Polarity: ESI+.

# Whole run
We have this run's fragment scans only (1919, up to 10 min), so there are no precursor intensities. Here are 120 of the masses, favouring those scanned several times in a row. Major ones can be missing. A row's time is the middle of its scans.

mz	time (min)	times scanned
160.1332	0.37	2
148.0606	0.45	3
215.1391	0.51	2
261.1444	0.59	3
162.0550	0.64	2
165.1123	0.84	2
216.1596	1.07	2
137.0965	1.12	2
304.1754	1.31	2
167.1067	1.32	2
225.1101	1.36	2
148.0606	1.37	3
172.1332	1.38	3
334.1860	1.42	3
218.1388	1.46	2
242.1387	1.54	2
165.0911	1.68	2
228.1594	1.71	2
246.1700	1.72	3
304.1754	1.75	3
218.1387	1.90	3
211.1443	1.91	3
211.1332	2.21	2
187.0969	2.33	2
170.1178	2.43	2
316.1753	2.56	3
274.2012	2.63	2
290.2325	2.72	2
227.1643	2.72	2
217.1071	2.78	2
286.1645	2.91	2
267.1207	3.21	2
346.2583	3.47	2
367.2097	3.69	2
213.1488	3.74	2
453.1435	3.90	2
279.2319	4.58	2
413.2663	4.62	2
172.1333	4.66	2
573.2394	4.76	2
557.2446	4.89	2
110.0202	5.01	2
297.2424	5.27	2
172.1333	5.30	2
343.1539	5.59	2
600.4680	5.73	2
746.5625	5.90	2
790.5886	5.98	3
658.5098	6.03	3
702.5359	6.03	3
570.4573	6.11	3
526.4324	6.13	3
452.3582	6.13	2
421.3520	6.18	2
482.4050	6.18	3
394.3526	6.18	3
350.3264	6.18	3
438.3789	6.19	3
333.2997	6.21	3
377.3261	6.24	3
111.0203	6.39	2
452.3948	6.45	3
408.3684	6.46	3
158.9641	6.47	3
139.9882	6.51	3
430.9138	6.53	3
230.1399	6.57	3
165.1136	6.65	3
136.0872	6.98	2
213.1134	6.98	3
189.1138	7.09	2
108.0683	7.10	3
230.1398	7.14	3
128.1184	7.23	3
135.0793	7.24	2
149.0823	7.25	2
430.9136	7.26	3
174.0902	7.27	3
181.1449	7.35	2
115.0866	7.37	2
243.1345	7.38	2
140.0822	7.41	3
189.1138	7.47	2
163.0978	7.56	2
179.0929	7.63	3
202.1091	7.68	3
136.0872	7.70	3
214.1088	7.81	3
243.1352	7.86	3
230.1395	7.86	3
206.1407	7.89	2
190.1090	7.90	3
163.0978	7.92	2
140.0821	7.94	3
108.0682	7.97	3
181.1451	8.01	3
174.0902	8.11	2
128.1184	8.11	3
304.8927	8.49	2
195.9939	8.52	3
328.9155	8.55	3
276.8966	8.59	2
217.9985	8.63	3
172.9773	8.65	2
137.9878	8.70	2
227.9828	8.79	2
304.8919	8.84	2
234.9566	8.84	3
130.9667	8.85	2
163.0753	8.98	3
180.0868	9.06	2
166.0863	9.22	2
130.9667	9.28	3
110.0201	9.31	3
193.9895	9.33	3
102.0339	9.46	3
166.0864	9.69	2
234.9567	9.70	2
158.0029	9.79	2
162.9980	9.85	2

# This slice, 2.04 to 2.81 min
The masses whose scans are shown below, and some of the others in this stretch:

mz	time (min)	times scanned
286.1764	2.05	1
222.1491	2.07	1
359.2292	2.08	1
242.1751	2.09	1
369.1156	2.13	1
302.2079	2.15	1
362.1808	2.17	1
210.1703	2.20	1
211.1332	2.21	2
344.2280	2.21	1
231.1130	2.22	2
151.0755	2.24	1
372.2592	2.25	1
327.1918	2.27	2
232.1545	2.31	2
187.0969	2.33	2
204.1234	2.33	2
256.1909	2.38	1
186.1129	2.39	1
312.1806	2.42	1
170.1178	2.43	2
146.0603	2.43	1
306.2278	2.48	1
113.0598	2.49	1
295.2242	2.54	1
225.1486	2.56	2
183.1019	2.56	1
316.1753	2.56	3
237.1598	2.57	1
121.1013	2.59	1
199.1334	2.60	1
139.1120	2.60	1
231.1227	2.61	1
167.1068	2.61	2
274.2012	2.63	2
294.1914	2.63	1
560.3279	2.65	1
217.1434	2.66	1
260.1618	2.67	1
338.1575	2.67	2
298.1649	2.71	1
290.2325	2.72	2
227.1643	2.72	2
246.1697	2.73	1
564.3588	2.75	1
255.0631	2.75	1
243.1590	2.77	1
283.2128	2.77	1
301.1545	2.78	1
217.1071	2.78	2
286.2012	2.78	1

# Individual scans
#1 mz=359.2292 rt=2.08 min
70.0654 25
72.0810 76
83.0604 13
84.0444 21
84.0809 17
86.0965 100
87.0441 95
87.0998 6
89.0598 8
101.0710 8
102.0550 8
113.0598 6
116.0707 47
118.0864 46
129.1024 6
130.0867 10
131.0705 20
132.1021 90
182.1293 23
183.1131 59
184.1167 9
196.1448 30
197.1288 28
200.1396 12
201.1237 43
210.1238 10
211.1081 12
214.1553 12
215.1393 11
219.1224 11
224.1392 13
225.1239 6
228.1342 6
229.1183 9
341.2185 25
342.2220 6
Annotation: Likely formula C16H30N4O5 ([M+H]+, ion C16H31N4O5+). Estimated probability 0.99.
Peaks: m/z 341.2185 C16H29N4O4+ (H2O lost) | m/z 229.1183 C10H17N2O4+ | m/z 228.1342 C10H18N3O3+ | m/z 225.1239 C11H17N2O3+ | m/z 224.1392 C11H18N3O2+ | m/z 219.1224 C10H19O5+ | m/z 215.1393 C10H19N2O3+ | m/z 214.1553 C10H20N3O2+ | m/z 211.1081 C10H15N2O3+ | m/z 210.1238 C10H16N3O2+ | m/z 201.1237 C9H17N2O3+ | m/z 200.1396 C9H18N3O2+ | m/z 197.1288 C10H17N2O2+ | m/z 196.1448 C10H18N3O+ | m/z 183.1131 C9H15N2O2+ | m/z 182.1293 C9H16N3O+ | m/z 132.1021 C6H14NO2+ | m/z 131.0705 C6H11O3+ | m/z 130.0867 C6H12NO2+ | m/z 129.1024 C6H13N2O+ | m/z 118.0864 C5H12NO2+ | m/z 116.0707 C5H10NO2+ | m/z 113.0598 C6H9O2+ | m/z 102.0550 C4H8NO2+ | m/z 101.0710 C4H9N2O+ | m/z 89.0598 C4H9O2+ | m/z 87.0441 C4H7O2+ | m/z 86.0965 C5H12N+ | m/z 84.0809 C5H10N+ | m/z 84.0444 C4H6NO+ | m/z 83.0604 C4H7N2+ | m/z 72.0810 C4H10N+ | m/z 70.0654 C4H8N+

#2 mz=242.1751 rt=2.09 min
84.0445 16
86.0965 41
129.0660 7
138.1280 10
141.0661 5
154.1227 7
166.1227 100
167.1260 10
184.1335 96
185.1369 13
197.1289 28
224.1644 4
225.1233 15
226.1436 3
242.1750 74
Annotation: Likely formula C13H23NO3 ([M+H]+, ion C13H24NO3+). Estimated probability 0.93.
Peaks: m/z 242.1750 precursor | m/z 224.1644 C13H22NO2+ (H2O lost) | m/z 184.1335 C10H18NO2+ (C3H6O lost) | m/z 166.1227 C10H16NO+ (C3H8O2 lost) | m/z 154.1227 C9H16NO+ (C4H8O2 lost) | m/z 138.1280 C9H16N+ | m/z 86.0965 C5H12N+ | m/z 84.0445 C4H6NO+

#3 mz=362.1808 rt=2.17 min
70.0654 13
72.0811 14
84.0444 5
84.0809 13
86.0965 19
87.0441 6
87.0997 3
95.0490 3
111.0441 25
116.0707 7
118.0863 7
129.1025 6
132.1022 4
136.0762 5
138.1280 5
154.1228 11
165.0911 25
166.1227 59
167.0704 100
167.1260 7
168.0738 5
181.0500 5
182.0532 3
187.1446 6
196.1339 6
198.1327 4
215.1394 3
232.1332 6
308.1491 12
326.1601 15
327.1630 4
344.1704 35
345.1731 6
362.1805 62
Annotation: Tentative composition C16H28NO8+. Estimated probability 0.89.
Peaks: m/z 362.1805 precursor | m/z 344.1704 C16H26NO7+ (H2O lost) | m/z 326.1601 C16H24NO6+ (2 H2O lost) | m/z 308.1491 C16H22NO5+ (3 H2O lost) | m/z 232.1332 C14H18NO2+ | m/z 196.1339 C11H18NO2+ | m/z 181.0500 C9H9O4+ | m/z 167.0704 C9H11O3+ | m/z 166.1227 C10H16NO+ | m/z 165.0911 C10H13O2+ | m/z 154.1228 C9H16NO+ | m/z 138.1280 C9H16N+ | m/z 136.0762 C8H10NO+ | m/z 118.0863 C5H12NO2+ | m/z 116.0707 C5H10NO2+ | m/z 111.0441 C6H7O2+ | m/z 87.0441 C4H7O2+ | m/z 86.0965 C5H12N+ | m/z 84.0809 C5H10N+ | m/z 84.0444 C4H6NO+ | m/z 72.0811 C4H10N+ | m/z 70.0654 C4H8N+

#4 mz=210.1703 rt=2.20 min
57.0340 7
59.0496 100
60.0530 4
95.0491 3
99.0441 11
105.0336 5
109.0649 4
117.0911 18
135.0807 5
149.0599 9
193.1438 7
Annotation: Likely formula C9H20O4 ([M+NH4]+, ion C9H24NO4+). Estimated probability 0.93. Class: Organooxygen compounds.
Peaks: m/z 193.1438 C9H21O4+ (NH3 lost) | m/z 117.0911 C6H13O2+ | m/z 99.0441 C5H7O2+ | m/z 59.0496 C3H7O+ | m/z 57.0340 C3H5O+

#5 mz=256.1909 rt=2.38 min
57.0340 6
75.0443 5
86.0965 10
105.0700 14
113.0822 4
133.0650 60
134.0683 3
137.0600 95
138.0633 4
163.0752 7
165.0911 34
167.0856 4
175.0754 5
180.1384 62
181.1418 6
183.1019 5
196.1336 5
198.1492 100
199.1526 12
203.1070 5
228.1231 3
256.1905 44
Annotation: Likely formula C14H25NO3 ([M+H]+, ion C14H26NO3+). Estimated probability 0.88.
Peaks: m/z 256.1905 precursor | m/z 198.1492 C11H20NO2+ (C3H6O lost) | m/z 196.1336 C11H18NO2+ (C3H8O lost) | m/z 183.1019 C10H15O3+ (C4H11N lost) | m/z 180.1384 C11H18NO+ (C3H8O2 lost) | m/z 137.0600 C8H9O2+ | m/z 133.0650 C9H9O+ | m/z 105.0700 C8H9+ | m/z 86.0965 C5H12N+ | m/z 75.0443 C3H7O2+ | m/z 57.0340 C3H5O+
Possible structures for C14H25NO3 [M+H]+ (probability): CC(=O)CC(C)NCC1(CC(=O)O)CCCCC1 (in silico): 19% | none of these: 81%

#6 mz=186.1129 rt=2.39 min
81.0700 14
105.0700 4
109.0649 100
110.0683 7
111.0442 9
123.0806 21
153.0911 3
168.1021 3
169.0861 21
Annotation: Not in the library, but it fragments like a known compound (NCC1(CC(=O)O)CC2CCCC21) offset by +1.9793 = +O -CH2. So [M+H]+ of C9H15NO3. The link is tentative.
Peaks: m/z 169.0861 C9H13O3+ (NH3 lost) | m/z 168.1021 C9H14NO2+ (H2O lost) | m/z 123.0806 C8H11O+ (CH5NO2 lost) | m/z 109.0649 C7H9O+ (C2H7NO2 lost) | m/z 105.0700 C8H9+ | m/z 81.0700 C6H9+

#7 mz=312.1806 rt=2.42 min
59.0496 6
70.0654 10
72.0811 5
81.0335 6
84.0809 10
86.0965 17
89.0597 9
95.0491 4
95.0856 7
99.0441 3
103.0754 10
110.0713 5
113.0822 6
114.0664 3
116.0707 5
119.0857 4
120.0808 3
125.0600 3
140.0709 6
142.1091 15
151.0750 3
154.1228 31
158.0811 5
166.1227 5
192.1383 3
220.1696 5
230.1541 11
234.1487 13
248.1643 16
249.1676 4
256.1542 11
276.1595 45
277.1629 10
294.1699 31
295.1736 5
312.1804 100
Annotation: Ion formula C16H26NO5+; adduct and structure open. Estimated probability 0.99.
Peaks: m/z 312.1804 precursor | m/z 294.1699 C16H24NO4+ (H2O lost) | m/z 276.1595 C16H22NO3+ (2 H2O lost) | m/z 256.1542 C13H22NO4+ (C3H4O lost) | m/z 248.1643 C15H22NO2+ (CH2O2 + H2O lost) | m/z 234.1487 C14H20NO2+ (C2H6O3 lost) | m/z 230.1541 C15H20NO+ | m/z 220.1696 C14H22NO+ (C2H4O4 lost) | m/z 192.1383 C12H18NO+ | m/z 166.1227 C10H16NO+ | m/z 158.0811 C7H12NO3+ | m/z 154.1228 C9H16NO+ | m/z 151.0750 C9H11O2+ | m/z 140.0709 C7H10NO2+ | m/z 125.0600 C7H9O2+ | m/z 120.0808 C8H10N+ | m/z 119.0857 C9H11+ | m/z 116.0707 C5H10NO2+ | m/z 103.0754 C5H11O2+ | m/z 99.0441 C5H7O2+ | m/z 95.0856 C7H11+ | m/z 95.0491 C6H7O+ | m/z 89.0597 C4H9O2+ | m/z 86.0965 C5H12N+ | m/z 84.0809 C5H10N+ | m/z 81.0335 C5H5O+ | m/z 72.0811 C4H10N+ | m/z 70.0654 C4H8N+ | m/z 59.0496 C3H7O+

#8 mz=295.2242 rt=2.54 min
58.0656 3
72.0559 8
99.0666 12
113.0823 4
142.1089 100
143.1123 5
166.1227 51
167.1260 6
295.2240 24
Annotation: Low-mass fragments fit 142.1089 C5H12N5+, 99.0666 C3H7N4+, 72.0559 C2H6N3+. Formula candidates: C14H27N6O+ 0.43.

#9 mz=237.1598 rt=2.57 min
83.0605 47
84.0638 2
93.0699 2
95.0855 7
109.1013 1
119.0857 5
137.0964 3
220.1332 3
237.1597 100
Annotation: Likely formula C13H20N2O2 ([M+H]+, ion C13H21N2O2+). Estimated probability 0.84.
Peaks: m/z 237.1597 precursor | m/z 220.1332 C13H18NO2+ (NH3 lost) | m/z 137.0964 C9H13O+ | m/z 119.0857 C9H11+ | m/z 95.0855 C7H11+ | m/z 83.0605 C4H7N2+

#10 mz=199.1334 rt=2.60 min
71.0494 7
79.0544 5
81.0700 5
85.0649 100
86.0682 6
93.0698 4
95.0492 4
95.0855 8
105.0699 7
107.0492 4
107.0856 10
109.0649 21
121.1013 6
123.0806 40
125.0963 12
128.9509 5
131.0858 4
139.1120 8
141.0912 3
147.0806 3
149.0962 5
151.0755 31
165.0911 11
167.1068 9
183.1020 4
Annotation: Likely formula C11H18O3 ([M+H]+, ion C11H19O3+). Estimated probability 0.92.
Peaks: m/z 183.1020 C10H15O3+ (CH4 lost) | m/z 167.1068 C10H15O2+ (CH4O lost) | m/z 165.0911 C10H13O2+ | m/z 151.0755 C9H11O2+ | m/z 149.0962 C10H13O+ | m/z 139.1120 C9H15O+ (C2H4O2 lost) | m/z 131.0858 C10H11+ | m/z 125.0963 C8H13O+ (C3H6O2 lost) | m/z 123.0806 C8H11O+ (C3H8O2 lost) | m/z 121.1013 C9H13+ (C2H6O3 lost) | m/z 109.0649 C7H9O+ (C4H10O2 lost) | m/z 107.0856 C8H11+ (C3H8O3 lost) | m/z 105.0699 C8H9+ | m/z 95.0855 C7H11+ | m/z 95.0492 C6H7O+ | m/z 85.0649 C5H9O+ | m/z 81.0700 C6H9+ | m/z 79.0544 C6H7+ | m/z 71.0494 C4H7O+

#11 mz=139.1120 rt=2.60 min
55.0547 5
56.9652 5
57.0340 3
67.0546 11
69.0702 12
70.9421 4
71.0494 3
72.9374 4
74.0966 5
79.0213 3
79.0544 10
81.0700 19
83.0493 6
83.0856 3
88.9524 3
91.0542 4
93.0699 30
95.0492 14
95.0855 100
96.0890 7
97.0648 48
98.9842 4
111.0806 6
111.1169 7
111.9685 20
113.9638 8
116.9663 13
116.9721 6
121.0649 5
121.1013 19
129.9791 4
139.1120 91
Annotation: Ion formula C9H15O+; adduct and structure open. Estimated probability 1.00.
Peaks: m/z 139.1120 precursor | m/z 121.1013 C9H13+ (H2O lost) | m/z 111.1169 C8H15+ (CO lost) | m/z 111.0806 C7H11O+ (C2H4 lost) | m/z 97.0648 C6H9O+ (C3H6 lost) | m/z 95.0855 C7H11+ (C2H4O lost) | m/z 95.0492 C6H7O+ (C3H8 lost) | m/z 93.0699 C7H9+ (C2H6O lost) | m/z 91.0542 C7H7+ | m/z 83.0493 C5H7O+ (C4H8 lost) | m/z 81.0700 C6H9+ (C3H6O lost) | m/z 79.0544 C6H7+ (C3H8O lost) | m/z 69.0702 C5H9+ (C4H6O lost) | m/z 67.0546 C5H7+ (C4H8O lost) | m/z 55.0547 C4H7+ (C5H8O lost)

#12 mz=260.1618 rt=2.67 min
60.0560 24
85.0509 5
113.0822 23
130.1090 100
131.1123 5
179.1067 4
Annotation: Low-mass fragments fit 113.0822 C4H9N4+. Formula candidates: C12H18N7+ 0.30.

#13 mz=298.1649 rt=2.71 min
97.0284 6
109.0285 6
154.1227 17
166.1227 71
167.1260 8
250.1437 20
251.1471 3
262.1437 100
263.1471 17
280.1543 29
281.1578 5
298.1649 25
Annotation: Ion formula C15H24NO5+; adduct and structure open. Estimated probability 0.95.
Peaks: m/z 298.1649 precursor | m/z 280.1543 C15H22NO4+ (H2O lost) | m/z 262.1437 C15H20NO3+ (2 H2O lost) | m/z 250.1437 C14H20NO3+ (CH4O2 lost) | m/z 166.1227 C10H16NO+ | m/z 154.1227 C9H16NO+ | m/z 109.0285 C6H5O2+ | m/z 97.0284 C5H5O2+

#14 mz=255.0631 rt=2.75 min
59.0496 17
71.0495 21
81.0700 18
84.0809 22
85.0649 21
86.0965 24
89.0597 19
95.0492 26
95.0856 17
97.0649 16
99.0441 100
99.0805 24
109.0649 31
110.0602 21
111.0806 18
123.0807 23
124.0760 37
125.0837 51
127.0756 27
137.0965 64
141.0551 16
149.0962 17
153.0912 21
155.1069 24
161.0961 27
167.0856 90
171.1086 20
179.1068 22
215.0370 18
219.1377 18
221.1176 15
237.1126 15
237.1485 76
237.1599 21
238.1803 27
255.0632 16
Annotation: Low-mass fragments fit 141.0551 C7H9O3+, 127.0756 C7H11O2+, 124.0760 C7H10NO+, 111.0806 C7H11O+, 110.0602 C6H8NO+, 109.0649 C7H9O+, 99.0805 C6H11O+, 99.0441 C5H7O2+, 97.0649 C6H9O+, 95.0856 C7H11+, 95.0492 C6H7O+, 89.0597 C4H9O2+, 86.0965 C5H12N+, 85.0649 C5H9O+, 84.0809 C5H10N+, 81.0700 C6H9+, 71.0495 C4H7O+, 59.0496 C3H7O+. Possible markers: 89.0597 (polyethylene glycol unit), 86.0965 (leucine or isoleucine immonium), 84.0809 (lysine or pipecolate immonium).

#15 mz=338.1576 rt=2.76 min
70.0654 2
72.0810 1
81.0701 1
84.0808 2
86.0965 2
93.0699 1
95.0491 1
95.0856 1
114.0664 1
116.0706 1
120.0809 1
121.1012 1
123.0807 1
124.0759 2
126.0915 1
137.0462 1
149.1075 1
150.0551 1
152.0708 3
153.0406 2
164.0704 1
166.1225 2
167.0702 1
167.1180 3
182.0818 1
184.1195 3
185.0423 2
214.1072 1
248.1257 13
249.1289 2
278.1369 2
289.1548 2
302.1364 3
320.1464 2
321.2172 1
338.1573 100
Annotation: Tentative composition C15H25NNaO6+. Another ion of the same compound would help confirm this. Estimated probability 0.59.
Peaks: m/z 338.1573 precursor | m/z 320.1464 C15H23NNaO5+ (H2O lost) | m/z 278.1369 C13H21NNaO4+ (C2H4O2 lost) | m/z 248.1257 C12H19NNaO3+ (C3H6O3 lost) | m/z 214.1072 C10H16NO4+ | m/z 185.0423 C6H10NaO5+ | m/z 182.0818 C9H12NO3+ | m/z 167.0702 C9H11O3+ | m/z 166.1225 C10H16NO+ | m/z 164.0704 C9H10NO2+ | m/z 152.0708 C8H10NO2+ | m/z 150.0551 C8H8NO2+ | m/z 126.0915 C7H12NO+ | m/z 124.0759 C7H10NO+ | m/z 123.0807 C8H11O+ | m/z 121.1012 C9H13+ | m/z 120.0809 C8H10N+ | m/z 116.0706 C5H10NO2+ | m/z 95.0856 C7H11+ | m/z 95.0491 C6H7O+ | m/z 93.0699 C7H9+ | m/z 86.0965 C5H12N+ | m/z 84.0808 C5H10N+ | m/z 81.0701 C6H9+ | m/z 72.0810 C4H10N+ | m/z 70.0654 C4H8N+

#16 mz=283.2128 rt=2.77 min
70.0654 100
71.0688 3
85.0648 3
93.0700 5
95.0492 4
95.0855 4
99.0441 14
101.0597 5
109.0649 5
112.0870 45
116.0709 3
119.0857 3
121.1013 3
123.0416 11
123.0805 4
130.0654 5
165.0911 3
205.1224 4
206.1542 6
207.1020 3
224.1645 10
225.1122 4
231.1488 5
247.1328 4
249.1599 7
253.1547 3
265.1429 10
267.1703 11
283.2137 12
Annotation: Low-mass fragments fit 112.0870 C5H10N3+, 70.0654 C4H8N+. Possible markers: 70.0654 (proline immonium). Formula candidates: C14H27N4O2+ 0.17.

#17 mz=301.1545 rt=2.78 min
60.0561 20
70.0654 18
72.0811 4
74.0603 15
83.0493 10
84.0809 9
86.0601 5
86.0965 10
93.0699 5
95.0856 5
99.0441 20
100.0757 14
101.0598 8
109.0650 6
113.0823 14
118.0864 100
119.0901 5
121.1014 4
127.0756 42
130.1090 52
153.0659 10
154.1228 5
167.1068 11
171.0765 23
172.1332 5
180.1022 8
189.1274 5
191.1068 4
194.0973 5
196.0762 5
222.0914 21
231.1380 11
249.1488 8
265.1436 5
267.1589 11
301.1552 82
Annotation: Tentative composition C17H21N2O3+. Another ion of the same compound would help confirm this. Estimated probability 0.59.
Peaks: m/z 301.1552 precursor | m/z 231.1380 C15H19O2+ (C2H2N2O lost) | m/z 222.0914 C15H12NO+ | m/z 196.0762 C13H10NO+ | m/z 194.0973 C14H12N+ | m/z 191.1068 C12H15O2+ | m/z 189.1274 C13H17O+ | m/z 180.1022 C10H14NO2+ | m/z 171.0765 C7H11N2O3+ | m/z 167.1068 C10H15O2+ | m/z 154.1228 C9H16NO+ | m/z 153.0659 C7H9N2O2+ | m/z 127.0756 C7H11O2+ | m/z 121.1014 C9H13+ | m/z 118.0864 C5H12NO2+ | m/z 109.0650 C7H9O+ | m/z 101.0598 C5H9O2+ | m/z 100.0757 C5H10NO+ | m/z 99.0441 C5H7O2+ | m/z 95.0856 C7H11+ | m/z 93.0699 C7H9+ | m/z 86.0965 C5H12N+ | m/z 86.0601 C4H8NO+ | m/z 84.0809 C5H10N+ | m/z 83.0493 C5H7O+ | m/z 74.0603 C3H8NO+ | m/z 72.0811 C4H10N+ | m/z 70.0654 C4H8N+

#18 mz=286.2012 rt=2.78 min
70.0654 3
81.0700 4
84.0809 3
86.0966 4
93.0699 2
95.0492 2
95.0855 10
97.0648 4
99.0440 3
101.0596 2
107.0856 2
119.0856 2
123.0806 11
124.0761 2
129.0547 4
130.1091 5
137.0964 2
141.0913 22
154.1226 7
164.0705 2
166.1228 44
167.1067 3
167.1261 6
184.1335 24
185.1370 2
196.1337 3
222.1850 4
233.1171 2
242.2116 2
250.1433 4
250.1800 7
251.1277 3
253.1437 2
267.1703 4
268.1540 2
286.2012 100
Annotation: Tentative composition C15H28NO4+. A better scan would help confirm this. Estimated probability 0.83.
Peaks: m/z 286.2012 precursor | m/z 250.1800 C15H24NO2+ (2 H2O lost) | m/z 242.2116 C14H28NO2+ (CO2 lost) | m/z 222.1850 C14H24NO+ (CH2O2 + H2O lost) | m/z 196.1337 C11H18NO2+ (C4H10O2 lost) | m/z 184.1335 C10H18NO2+ | m/z 167.1067 C10H15O2+ | m/z 166.1228 C10H16NO+ | m/z 154.1226 C9H16NO+ | m/z 141.0913 C8H13O2+ | m/z 137.0964 C9H13O+ | m/z 129.0547 C6H9O3+ | m/z 123.0806 C8H11O+ | m/z 119.0856 C9H11+ | m/z 107.0856 C8H11+ | m/z 101.0596 C5H9O2+ | m/z 99.0440 C5H7O2+ | m/z 97.0648 C6H9O+ | m/z 95.0855 C7H11+ | m/z 95.0492 C6H7O+ | m/z 93.0699 C7H9+ | m/z 81.0700 C6H9+

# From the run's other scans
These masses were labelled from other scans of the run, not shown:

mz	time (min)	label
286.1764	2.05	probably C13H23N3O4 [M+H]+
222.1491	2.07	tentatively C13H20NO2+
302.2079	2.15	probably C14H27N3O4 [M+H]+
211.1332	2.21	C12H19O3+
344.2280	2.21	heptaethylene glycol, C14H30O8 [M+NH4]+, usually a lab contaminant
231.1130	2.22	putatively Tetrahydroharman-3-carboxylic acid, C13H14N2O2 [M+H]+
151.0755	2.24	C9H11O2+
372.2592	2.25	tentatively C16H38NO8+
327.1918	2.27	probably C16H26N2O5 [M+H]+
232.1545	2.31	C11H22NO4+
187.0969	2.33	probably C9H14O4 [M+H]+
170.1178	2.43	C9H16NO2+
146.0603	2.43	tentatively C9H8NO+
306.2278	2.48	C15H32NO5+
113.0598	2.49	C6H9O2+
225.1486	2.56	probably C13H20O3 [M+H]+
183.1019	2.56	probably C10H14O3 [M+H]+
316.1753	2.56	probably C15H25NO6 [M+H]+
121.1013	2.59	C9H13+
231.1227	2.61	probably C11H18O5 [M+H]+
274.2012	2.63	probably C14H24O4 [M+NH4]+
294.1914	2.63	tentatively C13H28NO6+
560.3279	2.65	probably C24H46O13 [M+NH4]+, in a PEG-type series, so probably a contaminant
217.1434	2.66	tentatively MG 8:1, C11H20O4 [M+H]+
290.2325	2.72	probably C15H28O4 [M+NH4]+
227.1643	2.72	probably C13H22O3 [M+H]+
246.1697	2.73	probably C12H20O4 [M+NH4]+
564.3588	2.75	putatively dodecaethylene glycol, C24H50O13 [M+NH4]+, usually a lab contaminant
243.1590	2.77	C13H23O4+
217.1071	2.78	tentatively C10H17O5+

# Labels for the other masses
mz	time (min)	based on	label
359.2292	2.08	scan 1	probably C16H30N4O5 [M+H]+
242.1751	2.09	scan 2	probably C13H23NO3 [M+H]+
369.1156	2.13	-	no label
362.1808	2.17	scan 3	tentatively C16H28NO8+
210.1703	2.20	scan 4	probably C9H20O4 [M+NH4]+
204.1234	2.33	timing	probably [M+NH4]+ of the molecule that gives 187.0969 (C9H14O4)
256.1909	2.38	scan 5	probably C14H25NO3 [M+H]+
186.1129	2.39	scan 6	probably C9H15NO3 [M+H]+
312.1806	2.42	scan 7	C16H26NO5+
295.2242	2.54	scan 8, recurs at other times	no label (perhaps background, or a peak's tail)
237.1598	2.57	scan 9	probably C13H20N2O2 [M+H]+
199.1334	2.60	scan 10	probably C11H18O3 [M+H]+
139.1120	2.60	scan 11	C9H15O+
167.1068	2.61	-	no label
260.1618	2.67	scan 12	no label
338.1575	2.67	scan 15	tentatively C15H25NNaO6+
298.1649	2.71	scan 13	C15H24NO5+
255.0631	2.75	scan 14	no label
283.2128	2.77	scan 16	no label
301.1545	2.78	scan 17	tentatively C17H21N2O3+
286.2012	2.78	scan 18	tentatively C15H28NO4+

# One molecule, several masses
- At 2.33 min, 2 masses probably come from one molecule, C9H14O4: 187.0969 [M+H]+ and 204.1234 [M+NH4]+.